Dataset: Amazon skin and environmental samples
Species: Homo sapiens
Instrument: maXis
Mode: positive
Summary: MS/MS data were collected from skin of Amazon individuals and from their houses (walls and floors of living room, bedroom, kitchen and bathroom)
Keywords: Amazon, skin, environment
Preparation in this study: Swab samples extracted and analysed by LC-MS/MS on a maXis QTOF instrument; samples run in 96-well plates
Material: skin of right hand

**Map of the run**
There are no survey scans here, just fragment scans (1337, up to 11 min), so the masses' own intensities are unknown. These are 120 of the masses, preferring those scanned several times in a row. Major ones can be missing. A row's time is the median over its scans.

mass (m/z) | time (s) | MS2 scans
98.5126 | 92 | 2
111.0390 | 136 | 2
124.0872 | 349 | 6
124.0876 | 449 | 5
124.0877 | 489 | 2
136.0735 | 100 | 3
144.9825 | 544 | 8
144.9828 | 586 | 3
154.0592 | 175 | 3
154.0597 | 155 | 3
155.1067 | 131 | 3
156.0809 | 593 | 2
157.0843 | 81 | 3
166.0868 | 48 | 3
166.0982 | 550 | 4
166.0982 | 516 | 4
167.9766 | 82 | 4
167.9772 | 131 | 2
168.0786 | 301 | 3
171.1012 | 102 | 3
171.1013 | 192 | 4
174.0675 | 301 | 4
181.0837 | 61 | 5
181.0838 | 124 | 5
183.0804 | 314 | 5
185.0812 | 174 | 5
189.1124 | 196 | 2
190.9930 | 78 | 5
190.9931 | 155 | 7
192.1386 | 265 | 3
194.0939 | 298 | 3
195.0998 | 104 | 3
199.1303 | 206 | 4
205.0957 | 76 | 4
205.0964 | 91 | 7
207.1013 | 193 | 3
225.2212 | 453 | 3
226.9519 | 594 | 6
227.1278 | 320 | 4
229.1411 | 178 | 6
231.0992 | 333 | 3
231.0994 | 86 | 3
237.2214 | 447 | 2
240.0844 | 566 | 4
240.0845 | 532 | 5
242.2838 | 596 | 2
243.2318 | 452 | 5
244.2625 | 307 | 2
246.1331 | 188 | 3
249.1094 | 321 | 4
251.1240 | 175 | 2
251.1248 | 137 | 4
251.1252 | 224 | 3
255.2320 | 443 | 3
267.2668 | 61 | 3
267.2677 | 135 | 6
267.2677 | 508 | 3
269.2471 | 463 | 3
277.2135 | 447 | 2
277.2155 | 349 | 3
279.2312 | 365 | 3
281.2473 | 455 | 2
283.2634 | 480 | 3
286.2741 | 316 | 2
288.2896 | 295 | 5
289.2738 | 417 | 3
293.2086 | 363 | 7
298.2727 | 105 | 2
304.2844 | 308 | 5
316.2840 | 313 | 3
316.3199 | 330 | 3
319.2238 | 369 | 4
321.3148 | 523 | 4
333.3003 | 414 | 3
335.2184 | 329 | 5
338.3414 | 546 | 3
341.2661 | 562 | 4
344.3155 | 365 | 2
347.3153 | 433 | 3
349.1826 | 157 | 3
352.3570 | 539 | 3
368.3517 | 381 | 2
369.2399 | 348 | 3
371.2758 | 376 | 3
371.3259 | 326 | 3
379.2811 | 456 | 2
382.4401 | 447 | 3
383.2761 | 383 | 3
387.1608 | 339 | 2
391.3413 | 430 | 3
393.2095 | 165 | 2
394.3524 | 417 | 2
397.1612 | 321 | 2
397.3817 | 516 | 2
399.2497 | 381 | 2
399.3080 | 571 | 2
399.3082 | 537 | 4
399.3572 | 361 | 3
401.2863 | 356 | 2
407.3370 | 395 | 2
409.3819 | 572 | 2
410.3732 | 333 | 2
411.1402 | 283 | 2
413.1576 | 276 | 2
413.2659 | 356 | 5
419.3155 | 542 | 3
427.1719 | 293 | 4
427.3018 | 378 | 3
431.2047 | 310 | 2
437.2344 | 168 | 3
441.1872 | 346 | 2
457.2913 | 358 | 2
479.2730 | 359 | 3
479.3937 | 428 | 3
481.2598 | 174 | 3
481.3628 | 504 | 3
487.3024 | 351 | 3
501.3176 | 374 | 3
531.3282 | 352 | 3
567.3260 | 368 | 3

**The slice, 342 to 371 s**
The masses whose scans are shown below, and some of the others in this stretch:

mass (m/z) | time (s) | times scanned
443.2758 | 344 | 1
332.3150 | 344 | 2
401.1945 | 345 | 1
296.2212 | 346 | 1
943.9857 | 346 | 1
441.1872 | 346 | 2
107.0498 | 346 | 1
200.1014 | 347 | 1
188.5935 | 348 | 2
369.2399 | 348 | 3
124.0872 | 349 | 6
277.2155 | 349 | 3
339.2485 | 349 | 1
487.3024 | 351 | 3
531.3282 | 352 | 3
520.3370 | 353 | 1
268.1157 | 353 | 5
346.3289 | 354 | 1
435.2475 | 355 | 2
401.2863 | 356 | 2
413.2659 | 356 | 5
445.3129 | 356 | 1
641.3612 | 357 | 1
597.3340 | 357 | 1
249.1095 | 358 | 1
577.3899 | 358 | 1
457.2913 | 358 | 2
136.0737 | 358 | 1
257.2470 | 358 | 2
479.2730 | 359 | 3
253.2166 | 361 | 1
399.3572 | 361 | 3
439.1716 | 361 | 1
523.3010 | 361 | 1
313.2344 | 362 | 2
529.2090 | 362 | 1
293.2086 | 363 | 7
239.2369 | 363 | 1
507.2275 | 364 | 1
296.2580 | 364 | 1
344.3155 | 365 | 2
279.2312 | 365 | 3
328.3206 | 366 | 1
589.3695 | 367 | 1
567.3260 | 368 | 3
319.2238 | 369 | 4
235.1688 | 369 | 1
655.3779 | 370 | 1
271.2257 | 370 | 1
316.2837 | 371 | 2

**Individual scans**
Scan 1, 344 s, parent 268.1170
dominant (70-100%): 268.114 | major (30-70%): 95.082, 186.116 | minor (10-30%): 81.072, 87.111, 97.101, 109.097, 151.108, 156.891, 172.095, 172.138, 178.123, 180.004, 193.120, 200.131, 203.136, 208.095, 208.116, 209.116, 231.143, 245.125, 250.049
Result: Precursor loses C2H4O2 to 208.095. Small ions: 97.101 C7H13+. Formula: undetermined. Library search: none.

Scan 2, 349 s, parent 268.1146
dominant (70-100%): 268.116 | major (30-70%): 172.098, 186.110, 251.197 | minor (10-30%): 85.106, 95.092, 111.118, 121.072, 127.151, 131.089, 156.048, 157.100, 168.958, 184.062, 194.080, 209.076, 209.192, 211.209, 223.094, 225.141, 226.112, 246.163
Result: Precursor loses CH3NO to 223.094. Formula: undetermined. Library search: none.

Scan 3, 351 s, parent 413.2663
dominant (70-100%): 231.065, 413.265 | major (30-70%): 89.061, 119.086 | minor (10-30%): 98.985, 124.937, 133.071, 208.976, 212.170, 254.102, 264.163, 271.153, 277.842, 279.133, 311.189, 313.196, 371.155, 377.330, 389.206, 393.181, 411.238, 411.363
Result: Ion formula probably C24H38NaO4+. Some main peaks are unassigned, so the spectrum may be mixed.

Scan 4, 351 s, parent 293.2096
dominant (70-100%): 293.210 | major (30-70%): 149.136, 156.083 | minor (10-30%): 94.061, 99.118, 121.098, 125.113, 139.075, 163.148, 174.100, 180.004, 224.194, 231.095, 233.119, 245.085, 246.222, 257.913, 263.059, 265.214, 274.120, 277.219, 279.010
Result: Precursor loses CO to 265.214. Ion formula probably C18H29O3+. A better scan would help confirm this. Some main peaks are unassigned, so the spectrum may be mixed.

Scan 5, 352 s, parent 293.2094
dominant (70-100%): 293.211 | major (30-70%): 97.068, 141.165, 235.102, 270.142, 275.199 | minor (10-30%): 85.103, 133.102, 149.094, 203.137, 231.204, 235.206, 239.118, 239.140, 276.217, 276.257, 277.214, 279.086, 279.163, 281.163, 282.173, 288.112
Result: Precursor loses H2O to 275.199. Ion formula C18H29O3+; adduct and structure open. A better scan would help confirm this. Some main peaks are unassigned, so the spectrum may be mixed.

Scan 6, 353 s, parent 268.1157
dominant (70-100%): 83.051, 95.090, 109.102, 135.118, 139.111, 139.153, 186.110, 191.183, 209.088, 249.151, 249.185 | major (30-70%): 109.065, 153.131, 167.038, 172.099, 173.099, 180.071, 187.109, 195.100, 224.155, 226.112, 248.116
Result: Small ions: 109.102 C8H13+, 109.065 C7H9O+. Formula: undetermined. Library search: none.

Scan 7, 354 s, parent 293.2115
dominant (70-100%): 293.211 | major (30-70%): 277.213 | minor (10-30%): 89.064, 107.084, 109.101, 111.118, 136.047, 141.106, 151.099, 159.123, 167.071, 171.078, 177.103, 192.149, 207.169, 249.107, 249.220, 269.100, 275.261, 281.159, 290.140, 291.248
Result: Assigned product ions: 249.220 C17H29O+, 167.071 C9H11O3+, 109.101 C8H13+. Ion formula probably C18H29O3+. Some main peaks are unassigned, so the spectrum may be mixed.

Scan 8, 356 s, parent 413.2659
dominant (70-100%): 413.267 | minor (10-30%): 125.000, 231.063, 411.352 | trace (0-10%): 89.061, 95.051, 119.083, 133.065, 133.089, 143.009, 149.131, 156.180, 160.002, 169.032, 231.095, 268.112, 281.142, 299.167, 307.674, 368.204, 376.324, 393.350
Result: Ion formula probably C19H42O7P+. A better scan would help confirm this.

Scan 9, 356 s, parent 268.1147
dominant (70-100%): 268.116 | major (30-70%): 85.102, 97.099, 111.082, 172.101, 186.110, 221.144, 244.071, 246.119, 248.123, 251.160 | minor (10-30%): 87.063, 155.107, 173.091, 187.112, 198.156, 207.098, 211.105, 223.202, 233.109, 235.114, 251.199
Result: Small ions: 85.102 C6H13+. Formula: undetermined. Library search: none.

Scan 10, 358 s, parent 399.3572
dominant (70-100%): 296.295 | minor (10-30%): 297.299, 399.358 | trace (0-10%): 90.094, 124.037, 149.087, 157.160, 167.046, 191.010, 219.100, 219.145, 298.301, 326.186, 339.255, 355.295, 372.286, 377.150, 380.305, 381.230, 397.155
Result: Likely formula C23H46N2O3 ([M+H]+, ion C23H47N2O3+). A better scan would help confirm this. Confidence 0.77.
Structure candidates for C23H46N2O3 [M+H]+, most likely first: pendecamaine, CCCCCCCCCCCCCCCC(=O)NCCC[N+](C)(C)CC(=O)[O-] (44%) | something else (56%)

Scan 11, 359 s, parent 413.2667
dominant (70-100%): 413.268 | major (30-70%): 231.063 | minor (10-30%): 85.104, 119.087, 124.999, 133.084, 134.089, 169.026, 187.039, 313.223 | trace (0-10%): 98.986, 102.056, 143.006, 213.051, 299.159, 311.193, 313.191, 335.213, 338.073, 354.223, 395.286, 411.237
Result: Ion formula probably C19H42O7P+. A better scan would help confirm this.

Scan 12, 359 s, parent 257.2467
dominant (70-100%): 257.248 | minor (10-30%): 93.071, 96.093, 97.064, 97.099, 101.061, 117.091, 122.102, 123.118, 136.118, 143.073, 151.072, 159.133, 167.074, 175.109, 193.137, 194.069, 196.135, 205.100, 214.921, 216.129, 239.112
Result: Ion formula probably C16H33O2+. A better scan would help confirm this. Some main peaks are unassigned, so the spectrum may be mixed.

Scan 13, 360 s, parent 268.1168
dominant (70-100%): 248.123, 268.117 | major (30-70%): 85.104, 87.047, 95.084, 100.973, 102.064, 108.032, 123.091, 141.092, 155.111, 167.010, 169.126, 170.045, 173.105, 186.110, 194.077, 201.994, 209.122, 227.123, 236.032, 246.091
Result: Small ions: 141.092 C8H13O2+. Formula: undetermined. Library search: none.

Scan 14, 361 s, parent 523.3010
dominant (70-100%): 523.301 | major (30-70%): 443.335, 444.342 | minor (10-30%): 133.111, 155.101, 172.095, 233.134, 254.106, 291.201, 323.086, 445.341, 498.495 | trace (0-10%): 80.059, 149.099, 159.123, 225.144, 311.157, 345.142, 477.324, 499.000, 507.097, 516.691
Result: Precursor loses HPO3 to 443.335. Ion formula probably C23H49NaO9P+. A better scan would help confirm this.

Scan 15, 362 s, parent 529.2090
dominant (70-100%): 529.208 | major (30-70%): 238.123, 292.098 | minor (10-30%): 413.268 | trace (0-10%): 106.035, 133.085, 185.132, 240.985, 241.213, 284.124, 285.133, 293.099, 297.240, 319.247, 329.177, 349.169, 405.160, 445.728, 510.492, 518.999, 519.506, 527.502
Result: C32H30N2O4, seen as [M+Na]+; assigned to Asperphenamate, O=C(NC(COC(=O)C(Cc1ccccc1)NC(=O)c1ccccc1)Cc1ccccc1)c1ccccc1. Confidence 1.00.
Structure candidates for C32H30N2O4 [M+Na]+, most likely first: Asperphenamate, O=C(NC(COC(=O)C(Cc1ccccc1)NC(=O)c1ccccc1)Cc1ccccc1)c1ccccc1 (100%) | something else (0%)

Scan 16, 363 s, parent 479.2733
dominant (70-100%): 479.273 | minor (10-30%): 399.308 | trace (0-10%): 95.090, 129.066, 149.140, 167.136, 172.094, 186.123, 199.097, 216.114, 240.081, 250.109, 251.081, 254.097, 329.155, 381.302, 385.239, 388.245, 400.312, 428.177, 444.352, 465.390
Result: Precursor loses HPO3 to 399.308. Small ions: 149.140 C5H17N4O+. Formula: undetermined. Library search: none.

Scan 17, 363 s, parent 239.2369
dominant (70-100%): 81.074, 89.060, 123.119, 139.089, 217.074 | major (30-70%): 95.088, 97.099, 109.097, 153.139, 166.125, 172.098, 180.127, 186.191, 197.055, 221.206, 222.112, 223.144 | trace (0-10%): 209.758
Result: Formula: undetermined. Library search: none.

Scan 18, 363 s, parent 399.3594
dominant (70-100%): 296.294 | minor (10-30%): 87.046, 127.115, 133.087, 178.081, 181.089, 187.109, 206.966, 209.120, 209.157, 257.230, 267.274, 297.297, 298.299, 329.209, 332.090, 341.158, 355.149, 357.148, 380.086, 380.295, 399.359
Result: Fragment formulas: 296.294 C19H38NO+, 187.109 C8H15N2O3+. Likely formula C23H46N2O3 ([M+H]+, ion C23H47N2O3+).

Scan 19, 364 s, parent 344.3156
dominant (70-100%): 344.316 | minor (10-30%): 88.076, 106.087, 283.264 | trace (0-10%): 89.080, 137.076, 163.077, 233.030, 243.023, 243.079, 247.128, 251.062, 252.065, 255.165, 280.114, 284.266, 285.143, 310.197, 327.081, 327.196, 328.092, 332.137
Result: Fragment formulas: 283.264 C18H35O2+, 106.087 C4H12NO2+, 88.076 C4H10NO+. Likely formula C20H41NO3 ([M+H]+, ion C20H42NO3+).

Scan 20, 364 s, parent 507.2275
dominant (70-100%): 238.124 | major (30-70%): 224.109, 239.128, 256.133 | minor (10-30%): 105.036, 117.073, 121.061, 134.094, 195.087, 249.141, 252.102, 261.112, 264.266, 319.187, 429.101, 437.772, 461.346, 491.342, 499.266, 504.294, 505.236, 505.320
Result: Appears at about the same time as scan 15, and together they fit one molecule, C32H30N2O4, as [M+Na]+ there and [M+H]+ here. Fragments: 256.133 C16H18NO2+, 252.102 C16H14NO2+, 238.124 C16H16NO+. [M+H]+ of C32H30N2O4, probably Asperphenamate, O=C(NC(COC(=O)C(Cc1ccccc1)NC(=O)c1ccccc1)Cc1ccccc1)c1ccccc1.

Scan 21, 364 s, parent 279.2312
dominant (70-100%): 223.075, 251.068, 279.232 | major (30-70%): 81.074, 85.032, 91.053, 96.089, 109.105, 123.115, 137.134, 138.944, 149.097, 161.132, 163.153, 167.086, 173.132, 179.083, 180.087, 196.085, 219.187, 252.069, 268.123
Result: Ion formula C18H31O2+; adduct and structure open. A better scan would help confirm this. Some main peaks are unassigned, so the spectrum may be mixed.

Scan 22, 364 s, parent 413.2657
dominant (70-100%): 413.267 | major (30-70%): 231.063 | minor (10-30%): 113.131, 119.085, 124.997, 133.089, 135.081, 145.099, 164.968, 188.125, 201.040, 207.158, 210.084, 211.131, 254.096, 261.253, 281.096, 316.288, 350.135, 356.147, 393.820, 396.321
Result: Small ions: 135.081 C9H11O+, 119.085 C9H11+. Formula: undetermined. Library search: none.

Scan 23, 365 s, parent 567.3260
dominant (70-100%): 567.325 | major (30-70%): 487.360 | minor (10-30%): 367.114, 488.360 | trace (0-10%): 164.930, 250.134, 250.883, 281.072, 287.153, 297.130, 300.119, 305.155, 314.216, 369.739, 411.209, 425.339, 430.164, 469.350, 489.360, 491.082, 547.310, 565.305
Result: Precursor loses HPO3 to 487.360, H3PO4 to 469.350. Formula: undetermined. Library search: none.

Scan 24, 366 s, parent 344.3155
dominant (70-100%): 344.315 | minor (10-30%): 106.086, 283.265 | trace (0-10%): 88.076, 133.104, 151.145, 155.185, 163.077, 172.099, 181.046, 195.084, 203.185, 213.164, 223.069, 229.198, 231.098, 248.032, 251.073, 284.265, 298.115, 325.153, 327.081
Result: Ion formula probably C20H42NO3+.

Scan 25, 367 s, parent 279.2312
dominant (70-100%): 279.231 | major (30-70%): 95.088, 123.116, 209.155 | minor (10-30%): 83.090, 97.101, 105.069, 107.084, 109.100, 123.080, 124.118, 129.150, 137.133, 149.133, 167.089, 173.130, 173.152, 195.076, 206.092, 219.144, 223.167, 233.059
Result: Precursor loses C4H8 to 223.167. Peaks explained: 149.133 C11H17+, 137.133 C10H17+, 123.116 C9H15+, 97.101 C7H13+. Ion formula C18H31O2+; adduct and structure open.

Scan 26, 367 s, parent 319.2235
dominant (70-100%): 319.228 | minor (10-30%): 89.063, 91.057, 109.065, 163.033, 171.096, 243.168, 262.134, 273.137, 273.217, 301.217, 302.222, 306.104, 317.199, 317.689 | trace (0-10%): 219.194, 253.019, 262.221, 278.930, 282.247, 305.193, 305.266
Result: Precursor loses CH2O2 to 273.217. Small ions: 109.065 C7H9O+. Formula: undetermined. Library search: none.

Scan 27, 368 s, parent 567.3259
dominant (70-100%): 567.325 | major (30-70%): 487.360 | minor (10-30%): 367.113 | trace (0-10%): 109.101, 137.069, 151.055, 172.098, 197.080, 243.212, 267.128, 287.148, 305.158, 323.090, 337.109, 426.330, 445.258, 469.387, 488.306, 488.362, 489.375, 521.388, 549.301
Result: Precursor loses HPO3 to 487.360. Small ions: 172.098 C8H14NO3+, 109.101 C8H13+. Formula: undetermined. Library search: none.

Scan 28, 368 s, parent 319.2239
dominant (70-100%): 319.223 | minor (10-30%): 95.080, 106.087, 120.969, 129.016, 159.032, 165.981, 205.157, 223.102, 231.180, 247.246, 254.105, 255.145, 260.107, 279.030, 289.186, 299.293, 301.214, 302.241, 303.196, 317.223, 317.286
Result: Precursor loses H2O to 301.214. Ion formula probably C18H32NaO3+. Another ion of the same compound would help confirm this. Some main peaks are unassigned, so the spectrum may be mixed.

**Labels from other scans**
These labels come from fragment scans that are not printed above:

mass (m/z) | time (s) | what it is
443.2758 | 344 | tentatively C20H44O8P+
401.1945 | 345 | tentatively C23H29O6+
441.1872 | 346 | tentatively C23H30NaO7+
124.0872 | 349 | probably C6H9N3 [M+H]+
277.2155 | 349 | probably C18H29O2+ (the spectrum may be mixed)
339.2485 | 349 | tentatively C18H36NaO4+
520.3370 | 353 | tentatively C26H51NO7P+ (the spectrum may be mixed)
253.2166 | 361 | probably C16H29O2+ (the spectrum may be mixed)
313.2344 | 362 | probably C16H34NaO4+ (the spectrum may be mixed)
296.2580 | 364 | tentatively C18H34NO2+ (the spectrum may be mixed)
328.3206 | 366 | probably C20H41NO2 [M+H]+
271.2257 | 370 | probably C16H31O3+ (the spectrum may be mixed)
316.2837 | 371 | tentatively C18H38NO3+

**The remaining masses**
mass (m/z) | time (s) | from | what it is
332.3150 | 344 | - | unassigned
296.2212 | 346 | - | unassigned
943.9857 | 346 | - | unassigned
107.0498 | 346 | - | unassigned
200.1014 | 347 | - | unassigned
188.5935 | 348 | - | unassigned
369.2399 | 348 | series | probably a PEG-type polymer or detergent, in a series with steps of C2H4O
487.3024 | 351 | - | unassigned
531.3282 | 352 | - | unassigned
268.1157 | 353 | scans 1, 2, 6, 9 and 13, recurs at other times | unassigned (perhaps background, or a peak's tail)
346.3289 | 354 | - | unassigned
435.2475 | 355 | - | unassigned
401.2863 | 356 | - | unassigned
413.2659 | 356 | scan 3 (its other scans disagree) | tentatively C24H38NaO4+ (the spectrum may be mixed), in a PEG-type series, so probably a contaminant
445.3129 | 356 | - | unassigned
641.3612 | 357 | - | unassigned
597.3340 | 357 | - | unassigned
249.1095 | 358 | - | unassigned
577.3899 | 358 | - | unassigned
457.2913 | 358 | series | probably a PEG-type polymer or detergent, in a series with steps of C2H4O
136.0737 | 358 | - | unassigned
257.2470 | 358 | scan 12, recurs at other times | tentatively C16H33O2+ (the spectrum may be mixed) (perhaps background, or a peak's tail)
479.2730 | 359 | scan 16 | unassigned
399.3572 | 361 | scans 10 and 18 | probably C23H46N2O3 [M+H]+
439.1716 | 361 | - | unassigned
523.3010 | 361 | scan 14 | tentatively C23H49NaO9P+
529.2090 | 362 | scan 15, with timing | probably [M+Na]+ of the molecule that gives 507.2275 (likely Asperphenamate)
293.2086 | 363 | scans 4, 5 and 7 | tentatively C18H29O3+ (the spectrum may be mixed)
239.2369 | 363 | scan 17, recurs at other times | unassigned (perhaps background, or a peak's tail)
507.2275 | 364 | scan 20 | likely Asperphenamate, C32H30N2O4 [M+H]+
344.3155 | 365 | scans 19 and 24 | probably C20H41NO3 [M+H]+
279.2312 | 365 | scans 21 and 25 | probably C18H31O2+ (the spectrum may be mixed)
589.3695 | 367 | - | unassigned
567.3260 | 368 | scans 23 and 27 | unassigned
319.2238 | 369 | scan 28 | tentatively C18H32NaO3+ (the spectrum may be mixed)
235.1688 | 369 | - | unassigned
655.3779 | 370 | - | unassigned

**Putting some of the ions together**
- At 364 s, 2 masses probably come from one molecule, likely Asperphenamate (C32H30N2O4): 507.2275 [M+H]+ and 529.2090 [M+Na]+.